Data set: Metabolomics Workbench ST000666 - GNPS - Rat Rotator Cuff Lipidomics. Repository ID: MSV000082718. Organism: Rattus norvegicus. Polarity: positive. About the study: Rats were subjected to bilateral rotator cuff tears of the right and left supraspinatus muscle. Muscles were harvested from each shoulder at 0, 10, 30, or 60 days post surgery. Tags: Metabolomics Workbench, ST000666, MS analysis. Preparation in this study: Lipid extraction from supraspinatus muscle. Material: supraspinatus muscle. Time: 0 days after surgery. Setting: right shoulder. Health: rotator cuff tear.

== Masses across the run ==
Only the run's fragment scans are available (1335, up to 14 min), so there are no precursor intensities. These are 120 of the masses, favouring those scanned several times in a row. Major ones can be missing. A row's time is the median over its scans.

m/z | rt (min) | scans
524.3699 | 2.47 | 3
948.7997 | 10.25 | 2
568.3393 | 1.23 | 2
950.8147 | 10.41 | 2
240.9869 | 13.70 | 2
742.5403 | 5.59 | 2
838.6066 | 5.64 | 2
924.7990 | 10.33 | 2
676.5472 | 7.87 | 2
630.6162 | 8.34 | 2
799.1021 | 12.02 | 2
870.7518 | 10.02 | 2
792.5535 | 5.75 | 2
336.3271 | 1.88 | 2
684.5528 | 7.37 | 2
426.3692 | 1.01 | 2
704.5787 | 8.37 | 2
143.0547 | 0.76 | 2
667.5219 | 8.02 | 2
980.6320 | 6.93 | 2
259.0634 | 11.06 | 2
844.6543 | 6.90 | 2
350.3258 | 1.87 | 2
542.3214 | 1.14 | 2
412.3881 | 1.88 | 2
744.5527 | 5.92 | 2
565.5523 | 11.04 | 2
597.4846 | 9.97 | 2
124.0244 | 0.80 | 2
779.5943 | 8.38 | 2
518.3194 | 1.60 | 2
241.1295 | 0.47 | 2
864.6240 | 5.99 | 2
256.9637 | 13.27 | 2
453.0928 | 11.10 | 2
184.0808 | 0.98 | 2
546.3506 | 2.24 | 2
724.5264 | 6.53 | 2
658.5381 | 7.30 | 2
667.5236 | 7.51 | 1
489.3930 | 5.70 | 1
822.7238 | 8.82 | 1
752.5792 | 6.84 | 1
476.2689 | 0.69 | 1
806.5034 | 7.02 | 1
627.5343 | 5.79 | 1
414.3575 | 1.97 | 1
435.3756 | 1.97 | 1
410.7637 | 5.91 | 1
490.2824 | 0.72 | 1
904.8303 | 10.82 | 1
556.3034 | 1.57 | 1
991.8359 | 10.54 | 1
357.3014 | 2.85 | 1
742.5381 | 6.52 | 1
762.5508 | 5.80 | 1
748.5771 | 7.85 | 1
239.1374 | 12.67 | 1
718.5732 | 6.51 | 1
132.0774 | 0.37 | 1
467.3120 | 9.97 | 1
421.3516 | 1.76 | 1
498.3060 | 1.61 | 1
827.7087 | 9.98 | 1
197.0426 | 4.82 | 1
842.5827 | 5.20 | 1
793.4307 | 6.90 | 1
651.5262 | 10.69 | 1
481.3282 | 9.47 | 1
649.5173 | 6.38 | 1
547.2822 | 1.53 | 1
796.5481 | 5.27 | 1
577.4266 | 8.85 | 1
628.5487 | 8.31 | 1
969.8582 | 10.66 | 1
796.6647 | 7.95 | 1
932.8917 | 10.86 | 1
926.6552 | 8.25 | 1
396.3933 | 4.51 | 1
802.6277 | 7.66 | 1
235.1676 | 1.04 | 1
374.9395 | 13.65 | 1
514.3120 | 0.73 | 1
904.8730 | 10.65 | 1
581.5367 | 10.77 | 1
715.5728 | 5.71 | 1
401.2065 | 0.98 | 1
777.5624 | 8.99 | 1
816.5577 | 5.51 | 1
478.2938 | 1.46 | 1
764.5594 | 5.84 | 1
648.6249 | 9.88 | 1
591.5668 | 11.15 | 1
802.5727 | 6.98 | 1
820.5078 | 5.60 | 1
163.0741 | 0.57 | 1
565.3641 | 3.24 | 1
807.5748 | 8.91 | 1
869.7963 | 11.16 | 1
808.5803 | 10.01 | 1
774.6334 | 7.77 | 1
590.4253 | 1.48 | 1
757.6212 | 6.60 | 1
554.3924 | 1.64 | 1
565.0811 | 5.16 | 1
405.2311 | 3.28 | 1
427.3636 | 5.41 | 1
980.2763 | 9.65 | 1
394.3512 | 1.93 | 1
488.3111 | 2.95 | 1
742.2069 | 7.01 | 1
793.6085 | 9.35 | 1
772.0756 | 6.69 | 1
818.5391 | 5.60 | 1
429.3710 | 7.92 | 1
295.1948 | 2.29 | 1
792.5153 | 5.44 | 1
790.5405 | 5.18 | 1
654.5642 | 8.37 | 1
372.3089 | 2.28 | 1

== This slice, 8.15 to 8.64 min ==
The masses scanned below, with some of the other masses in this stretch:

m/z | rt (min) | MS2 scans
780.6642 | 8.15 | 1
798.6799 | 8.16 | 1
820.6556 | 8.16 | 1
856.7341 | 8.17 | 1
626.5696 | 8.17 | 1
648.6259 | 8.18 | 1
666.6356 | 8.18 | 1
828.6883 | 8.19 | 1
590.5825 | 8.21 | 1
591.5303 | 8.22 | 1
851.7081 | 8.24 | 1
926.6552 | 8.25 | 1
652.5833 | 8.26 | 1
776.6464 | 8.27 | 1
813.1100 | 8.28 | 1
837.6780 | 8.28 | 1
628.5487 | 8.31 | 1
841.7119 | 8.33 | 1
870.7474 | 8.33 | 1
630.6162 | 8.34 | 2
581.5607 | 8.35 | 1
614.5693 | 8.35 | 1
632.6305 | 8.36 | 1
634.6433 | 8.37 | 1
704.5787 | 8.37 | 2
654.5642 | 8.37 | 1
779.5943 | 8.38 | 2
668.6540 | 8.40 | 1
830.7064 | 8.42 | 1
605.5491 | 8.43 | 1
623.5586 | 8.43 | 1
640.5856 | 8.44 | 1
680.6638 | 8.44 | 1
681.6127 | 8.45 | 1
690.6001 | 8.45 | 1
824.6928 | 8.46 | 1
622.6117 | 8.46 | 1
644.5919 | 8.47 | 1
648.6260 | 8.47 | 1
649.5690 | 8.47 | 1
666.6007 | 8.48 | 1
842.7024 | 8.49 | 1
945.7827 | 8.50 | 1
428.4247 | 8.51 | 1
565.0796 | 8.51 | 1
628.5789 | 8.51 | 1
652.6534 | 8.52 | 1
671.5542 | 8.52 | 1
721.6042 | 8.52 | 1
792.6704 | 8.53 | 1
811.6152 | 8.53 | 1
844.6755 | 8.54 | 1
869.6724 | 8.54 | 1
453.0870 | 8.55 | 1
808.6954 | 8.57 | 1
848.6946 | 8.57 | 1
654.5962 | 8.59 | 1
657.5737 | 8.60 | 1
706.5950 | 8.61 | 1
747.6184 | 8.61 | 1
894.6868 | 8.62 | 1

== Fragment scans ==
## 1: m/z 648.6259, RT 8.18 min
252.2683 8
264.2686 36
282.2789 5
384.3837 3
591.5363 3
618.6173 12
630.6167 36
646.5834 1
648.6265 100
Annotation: Level 3: Cer 18:1;O2/24:1 | C42H81NO3 | [M+H]+. Double-bond positions are not determined.
Assigned peaks: m/z 252.2683 C17H34N+; m/z 264.2686 C18H34N+; m/z 282.2789 C18H36NO+; m/z 384.3837 C24H50NO2+; m/z 618.6173 C41H80NO2+ loss of CH2O; m/z 630.6167 C42H80NO2+ loss of H2O; m/z 648.6265 C42H82NO3+ (precursor)

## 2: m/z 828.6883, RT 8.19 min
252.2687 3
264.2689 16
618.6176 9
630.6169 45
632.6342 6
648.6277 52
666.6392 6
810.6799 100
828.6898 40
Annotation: Ion C48H94NO9+, likely [M+H]+ of C48H93NO9; structure open.
Assigned peaks: m/z 264.2689 C18H34N+; m/z 618.6176 C41H80NO2+; m/z 630.6169 C42H80NO2+ loss of C6H14O7; m/z 632.6342 C42H82NO2+ loss of C6H12O7; m/z 648.6277 C42H82NO3+ loss of C6H12O6; m/z 666.6392 C42H84NO4+ loss of C6H10O5; m/z 810.6799 C48H92NO8+ loss of H2O; m/z 828.6898 C48H94NO9+ (precursor)

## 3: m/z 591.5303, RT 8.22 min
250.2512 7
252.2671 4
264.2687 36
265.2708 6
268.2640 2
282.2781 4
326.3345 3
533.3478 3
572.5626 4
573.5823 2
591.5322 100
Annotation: Best ion formula, uncertain: C38H71O4+. The call may need more than this one scan.

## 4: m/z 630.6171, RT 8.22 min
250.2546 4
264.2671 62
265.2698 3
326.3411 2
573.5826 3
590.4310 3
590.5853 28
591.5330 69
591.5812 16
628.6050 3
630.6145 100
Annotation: Best ion formula, uncertain: C42H80NO2+.

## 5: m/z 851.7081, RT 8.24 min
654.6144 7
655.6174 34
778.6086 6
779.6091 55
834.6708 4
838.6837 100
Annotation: The ion is C50H95N2O8+. This ion alone may not settle the call.

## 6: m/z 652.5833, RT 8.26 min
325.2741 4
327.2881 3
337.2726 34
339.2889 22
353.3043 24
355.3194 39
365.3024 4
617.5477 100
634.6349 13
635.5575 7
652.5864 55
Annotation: diacylglycerol; DG 37:2; C40H74O5; [M+NH4]+.
Assigned peaks: m/z 337.2726 C21H37O3+; m/z 339.2889 C21H39O3+; m/z 353.3043 C22H41O3+; m/z 355.3194 C22H43O3+; m/z 617.5477 C40H73O4+ loss of H2O + NH3; m/z 652.5864 C40H78NO5+ (precursor)

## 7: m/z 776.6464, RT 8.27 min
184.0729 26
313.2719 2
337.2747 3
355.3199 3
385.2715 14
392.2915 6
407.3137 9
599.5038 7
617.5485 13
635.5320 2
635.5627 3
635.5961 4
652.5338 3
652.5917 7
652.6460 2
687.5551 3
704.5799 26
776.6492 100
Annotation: Tentatively the lipid PC O-36:0 (C44H90NO7P, [M+H]+). This scan alone may not settle the call.
Assigned peaks: m/z 184.0729 C5H15NO4P+; m/z 337.2747 C21H37O3+; m/z 355.3199 C22H43O3+; m/z 385.2715 C18H42O6P+; m/z 392.2915 C20H43NO4P+; m/z 407.3137 C25H43O4+; m/z 635.5961 C41H79O4+; m/z 776.6492 C44H91NO7P+ (precursor)

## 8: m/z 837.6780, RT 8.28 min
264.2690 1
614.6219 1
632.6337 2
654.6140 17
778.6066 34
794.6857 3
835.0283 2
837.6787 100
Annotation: Ion C47H95N2NaO6P+, likely [M+Na]+ of C47H95N2O6P; structure open.
Assigned peaks: m/z 264.2690 C18H34N+; m/z 778.6066 C44H86NNaO6P+ loss of C3H9N; m/z 837.6787 C47H95N2NaO6P+ (precursor)

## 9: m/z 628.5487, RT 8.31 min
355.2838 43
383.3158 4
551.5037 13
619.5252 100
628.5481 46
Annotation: Best ion formula, uncertain: C37H74NO6+.

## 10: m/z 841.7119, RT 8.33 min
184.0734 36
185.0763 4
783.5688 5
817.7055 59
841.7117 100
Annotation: Level 3: SM 44:2;O2 | C49H97N2O6P | [M+H]+.
Assigned peaks: m/z 184.0734 C5H15NO4P+; m/z 841.7117 C49H98N2O6P+ (precursor)

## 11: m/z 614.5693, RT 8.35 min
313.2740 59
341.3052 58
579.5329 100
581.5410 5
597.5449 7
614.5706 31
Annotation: The fragments point to diacylglycerol: DG 16:0_18:0, C37H72O5, [M+NH4]+.
Assigned peaks: m/z 313.2740 C19H37O3+; m/z 341.3052 C21H41O3+; m/z 579.5329 C37H71O4+ loss of H2O + NH3; m/z 597.5449 C37H73O5+ loss of NH3; m/z 614.5706 C37H76NO5+ (precursor)

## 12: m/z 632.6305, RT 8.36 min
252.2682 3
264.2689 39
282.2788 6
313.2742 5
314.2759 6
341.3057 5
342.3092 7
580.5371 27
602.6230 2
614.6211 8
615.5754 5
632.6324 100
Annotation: Best ion formula, uncertain: C42H82NO2+.

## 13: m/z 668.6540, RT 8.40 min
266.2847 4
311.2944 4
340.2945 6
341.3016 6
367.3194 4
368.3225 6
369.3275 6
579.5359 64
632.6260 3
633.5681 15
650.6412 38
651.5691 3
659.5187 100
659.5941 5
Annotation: Best ion formula, uncertain: C42H86NO4+. Some main peaks are unassigned, so the spectrum may be mixed.

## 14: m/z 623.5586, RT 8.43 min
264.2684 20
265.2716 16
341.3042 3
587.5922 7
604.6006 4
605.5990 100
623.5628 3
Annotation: Best ion formula, uncertain: C39H75O5+. Some main peaks are unassigned, so the spectrum may be mixed.

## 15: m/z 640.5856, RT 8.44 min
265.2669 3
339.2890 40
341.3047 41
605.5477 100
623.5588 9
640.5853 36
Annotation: DG 18:0_18:1, C39H74O5, [M+NH4]+; diacylglycerol by its class-specific fragments.
Assigned peaks: m/z 339.2890 C21H39O3+; m/z 341.3047 C21H41O3+; m/z 605.5477 C39H73O4+ loss of H2O + NH3; m/z 623.5588 C39H75O5+ loss of NH3; m/z 640.5853 C39H78NO5+ (precursor)

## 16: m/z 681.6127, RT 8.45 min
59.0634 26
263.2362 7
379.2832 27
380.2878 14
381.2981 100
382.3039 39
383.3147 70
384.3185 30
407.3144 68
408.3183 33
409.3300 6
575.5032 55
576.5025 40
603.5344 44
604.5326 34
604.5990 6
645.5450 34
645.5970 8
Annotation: Best ion formula, uncertain: C41H81N2O5+. This ion alone may not settle the call.

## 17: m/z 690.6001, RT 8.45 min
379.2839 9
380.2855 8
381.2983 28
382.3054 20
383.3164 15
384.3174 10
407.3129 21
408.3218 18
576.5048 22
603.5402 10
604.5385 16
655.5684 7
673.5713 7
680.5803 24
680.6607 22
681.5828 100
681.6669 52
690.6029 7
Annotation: The ion is C41H81NNaO5+. This ion alone may not settle the call. Some main peaks are unassigned, so the spectrum may be mixed.

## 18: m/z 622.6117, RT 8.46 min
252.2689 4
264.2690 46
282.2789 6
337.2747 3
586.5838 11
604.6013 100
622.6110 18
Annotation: Fragments are those of a ceramide. Mass fits Cer 18:1;O2/22:0, C40H79NO3, as [M+H]+.
Assigned peaks: m/z 252.2689 C17H34N+; m/z 264.2690 C18H34N+; m/z 282.2789 C18H36NO+; m/z 604.6013 C40H78NO2+ loss of H2O; m/z 622.6110 C40H80NO3+ (precursor)

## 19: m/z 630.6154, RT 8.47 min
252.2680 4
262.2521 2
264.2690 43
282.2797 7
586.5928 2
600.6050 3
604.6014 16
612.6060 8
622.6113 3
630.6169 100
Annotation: The ion is C42H80NO2+. Likely class: Sphingolipids.
Assigned peaks: m/z 252.2680 C17H34N+; m/z 262.2521 C18H32N+; m/z 264.2690 C18H34N+; m/z 282.2797 C18H36NO+; m/z 586.5928 C40H76NO+ loss of C2H4O; m/z 600.6050 C41H78NO+ loss of CH2O; m/z 604.6014 C40H78NO2+ loss of C2H2; m/z 612.6060 C42H78NO+ loss of H2O; m/z 630.6169 C42H80NO2+ (precursor)

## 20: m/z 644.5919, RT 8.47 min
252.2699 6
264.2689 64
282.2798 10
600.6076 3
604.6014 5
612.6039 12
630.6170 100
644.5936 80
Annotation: Comes out with scan 18, and the two masses fit one molecule, C40H79NO3, as [M+H]+ there and [M+Na]+ here. That would make the ion C40H79NNaO3+.

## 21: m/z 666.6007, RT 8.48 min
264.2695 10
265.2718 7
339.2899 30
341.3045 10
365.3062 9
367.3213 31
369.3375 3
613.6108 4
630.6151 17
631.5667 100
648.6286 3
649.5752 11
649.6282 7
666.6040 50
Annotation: Fragments are those of a diacylglycerol. Mass fits DG 18:1_20:1, C41H76O5, as [M+NH4]+. Chain lengths come from the fragments; sn-positions and double-bond positions are open.
Assigned peaks: m/z 264.2695 C18H34N+; m/z 339.2899 C21H39O3+; m/z 341.3045 C21H41O3+; m/z 365.3062 C23H41O3+; m/z 367.3213 C23H43O3+; m/z 631.5667 C41H75O4+ loss of H2O + NH3; m/z 649.5752 C41H77O5+ loss of NH3; m/z 666.6040 C41H80NO5+ (precursor)

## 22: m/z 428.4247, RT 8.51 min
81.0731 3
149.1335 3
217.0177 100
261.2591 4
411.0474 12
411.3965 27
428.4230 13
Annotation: The ion is C30H54N+. This scan alone may not settle the call. Some main peaks are unassigned, so the spectrum may be mixed.

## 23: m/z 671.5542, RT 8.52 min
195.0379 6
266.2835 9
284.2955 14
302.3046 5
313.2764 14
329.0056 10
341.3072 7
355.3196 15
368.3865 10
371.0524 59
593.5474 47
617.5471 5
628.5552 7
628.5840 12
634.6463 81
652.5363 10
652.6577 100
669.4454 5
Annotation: Appears at about the same time as scan 21, and the two masses fit one molecule, C41H76O5, as [M+NH4]+ there and [M+Na]+ here. The ion is then C41H76NaO5+.

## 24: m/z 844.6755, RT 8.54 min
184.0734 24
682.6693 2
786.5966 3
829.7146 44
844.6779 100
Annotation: Level 3: PC 40:1 | C48H94NO8P | [M+H]+.
Assigned peaks: m/z 184.0734 C5H15NO4P+; m/z 682.6693 C43H88NO4+ loss of C5H7O4P; m/z 844.6779 C48H95NO8P+ (precursor)

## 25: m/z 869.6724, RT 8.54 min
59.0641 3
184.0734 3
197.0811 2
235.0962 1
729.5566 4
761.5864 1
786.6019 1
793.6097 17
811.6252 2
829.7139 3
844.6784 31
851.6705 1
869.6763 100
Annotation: Best ion formula, uncertain: C49H94N2O8P+. This ion alone may not settle the call.

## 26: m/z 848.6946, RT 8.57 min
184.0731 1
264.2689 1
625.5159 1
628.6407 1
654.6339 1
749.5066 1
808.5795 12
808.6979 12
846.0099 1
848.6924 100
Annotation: Best ion formula, uncertain: C49H95NNaO8+. This ion alone may not settle the call.

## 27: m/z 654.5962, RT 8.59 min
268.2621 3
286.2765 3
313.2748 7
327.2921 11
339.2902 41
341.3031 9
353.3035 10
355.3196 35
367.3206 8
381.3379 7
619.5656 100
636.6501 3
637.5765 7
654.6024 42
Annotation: Ion C40H80NO5+, likely [M+NH4]+ of C40H76O5; structure open. Likely class: Glycerolipids.
Assigned peaks: m/z 313.2748 C19H37O3+; m/z 327.2921 C23H37N+•; m/z 339.2902 C21H39O3+; m/z 353.3035 C22H41O3+; m/z 355.3196 C22H43O3+; m/z 367.3206 C23H43O3+; m/z 381.3379 C24H45O3+; m/z 619.5656 C40H75O4+ loss of H2O + NH3; m/z 637.5765 C40H77O5+ loss of NH3; m/z 654.6024 C40H80NO5+ (precursor)

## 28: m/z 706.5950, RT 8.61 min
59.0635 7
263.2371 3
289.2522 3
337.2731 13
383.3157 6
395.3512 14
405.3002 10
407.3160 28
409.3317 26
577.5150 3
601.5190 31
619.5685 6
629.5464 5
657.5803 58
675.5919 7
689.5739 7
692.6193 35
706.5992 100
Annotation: Best ion formula, uncertain: C43H80NO6+.
Assigned peaks: m/z 263.2371 C18H31O+; m/z 289.2522 C20H33O+; m/z 337.2731 C21H37O3+; m/z 383.3157 C23H43O4+; m/z 395.3512 C25H47O3+; m/z 405.3002 C25H41O4+; m/z 407.3160 C25H43O4+; m/z 409.3317 C25H45O4+; m/z 601.5190 C39H69O4+ loss of C4H11NO2; m/z 619.5685 C40H75O4+ loss of C3H5NO2; m/z 689.5739 C43H77O6+ loss of NH3; m/z 706.5992 C43H80NO6+ (precursor)

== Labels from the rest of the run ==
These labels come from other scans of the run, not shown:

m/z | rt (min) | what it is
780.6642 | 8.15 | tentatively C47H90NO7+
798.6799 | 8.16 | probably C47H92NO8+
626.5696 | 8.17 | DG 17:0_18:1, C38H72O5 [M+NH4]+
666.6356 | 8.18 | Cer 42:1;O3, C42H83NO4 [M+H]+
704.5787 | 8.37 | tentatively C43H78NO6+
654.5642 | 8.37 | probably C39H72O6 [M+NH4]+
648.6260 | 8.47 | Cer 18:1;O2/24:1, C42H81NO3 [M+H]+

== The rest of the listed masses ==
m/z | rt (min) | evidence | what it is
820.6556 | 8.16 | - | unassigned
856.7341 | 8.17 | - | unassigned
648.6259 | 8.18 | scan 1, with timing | Cer 18:1;O2/24:1, C42H81NO3 [M+H]+, though it may just be [M+H-H2O]+ of the molecule that gives 666.6356 (Cer 42:1;O3)
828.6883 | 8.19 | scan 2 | probably C48H93NO9 [M+H]+
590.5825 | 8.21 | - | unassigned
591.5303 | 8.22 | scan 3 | tentatively C38H71O4+
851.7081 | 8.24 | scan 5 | probably C50H95N2O8+
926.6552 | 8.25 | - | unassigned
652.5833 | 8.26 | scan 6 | DG 37:2, C40H74O5 [M+NH4]+
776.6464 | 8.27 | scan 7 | tentatively PC O-36:0, C44H90NO7P [M+H]+
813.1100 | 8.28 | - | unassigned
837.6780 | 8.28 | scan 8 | probably C47H95N2O6P [M+Na]+
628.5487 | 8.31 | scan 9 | tentatively C37H74NO6+
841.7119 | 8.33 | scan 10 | SM 44:2;O2, C49H97N2O6P [M+H]+
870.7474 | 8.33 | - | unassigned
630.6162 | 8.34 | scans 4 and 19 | tentatively C42H80NO2+
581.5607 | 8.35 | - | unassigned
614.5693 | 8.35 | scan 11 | DG 16:0_18:0, C37H72O5 [M+NH4]+
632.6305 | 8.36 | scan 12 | tentatively C42H82NO2+
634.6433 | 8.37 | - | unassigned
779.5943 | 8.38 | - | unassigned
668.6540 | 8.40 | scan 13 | tentatively C42H86NO4+ (the spectrum may be mixed)
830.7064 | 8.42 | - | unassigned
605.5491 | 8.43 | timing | probably [M+H-H2O]+ of the molecule that gives 640.5856 (DG 18:0_18:1)
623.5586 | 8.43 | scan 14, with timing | probably [M+H]+ of the molecule that gives 640.5856 (DG 18:0_18:1)
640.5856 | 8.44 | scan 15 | DG 18:0_18:1, C39H74O5 [M+NH4]+
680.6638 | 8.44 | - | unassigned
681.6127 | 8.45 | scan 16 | tentatively C41H81N2O5+
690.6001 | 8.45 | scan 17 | probably C41H81NNaO5+ (the spectrum may be mixed)
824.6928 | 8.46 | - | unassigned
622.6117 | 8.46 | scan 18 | Cer 18:1;O2/22:0, C40H79NO3 [M+H]+
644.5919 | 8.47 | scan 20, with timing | probably [M+Na]+ of the molecule that gives 622.6117 (Cer 18:1;O2/22:0)
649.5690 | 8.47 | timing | probably [M+H]+ of the molecule that gives 666.6007 (DG 18:1_20:1)
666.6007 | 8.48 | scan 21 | DG 18:1_20:1, C41H76O5 [M+NH4]+
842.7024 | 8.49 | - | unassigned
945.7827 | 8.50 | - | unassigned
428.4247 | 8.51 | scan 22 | probably C30H54N+ (the spectrum may be mixed)
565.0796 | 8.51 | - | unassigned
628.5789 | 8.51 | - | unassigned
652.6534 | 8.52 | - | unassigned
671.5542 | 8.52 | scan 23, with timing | probably [M+Na]+ of the molecule that gives 666.6007 (DG 18:1_20:1)
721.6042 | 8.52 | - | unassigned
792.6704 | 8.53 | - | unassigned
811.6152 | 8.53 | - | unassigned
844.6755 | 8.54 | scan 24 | PC 40:1, C48H94NO8P [M+H]+
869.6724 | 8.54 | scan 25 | tentatively C49H94N2O8P+
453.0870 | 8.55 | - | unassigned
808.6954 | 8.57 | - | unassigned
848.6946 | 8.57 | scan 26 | tentatively C49H95NNaO8+
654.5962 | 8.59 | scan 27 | probably C40H76O5 [M+NH4]+
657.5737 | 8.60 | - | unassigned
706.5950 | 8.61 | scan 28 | tentatively C43H80NO6+
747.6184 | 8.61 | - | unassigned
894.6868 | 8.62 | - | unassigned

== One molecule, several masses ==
- At 8.44 min, 3 masses probably come from one molecule, DG 18:0_18:1 (C39H74O5): 640.5856 [M+NH4]+, 623.5586 [M+H]+ and 605.5491 [M+H-H2O]+.
- At 8.46 min, 2 masses probably come from one molecule, Cer 18:1;O2/22:0 (C40H79NO3): 622.6117 [M+H]+ and 644.5919 [M+Na]+.
- At 8.48 min, 3 masses probably come from one molecule, DG 18:1_20:1 (C41H76O5): 666.6007 [M+NH4]+, 649.5690 [M+H]+ and 671.5542 [M+Na]+.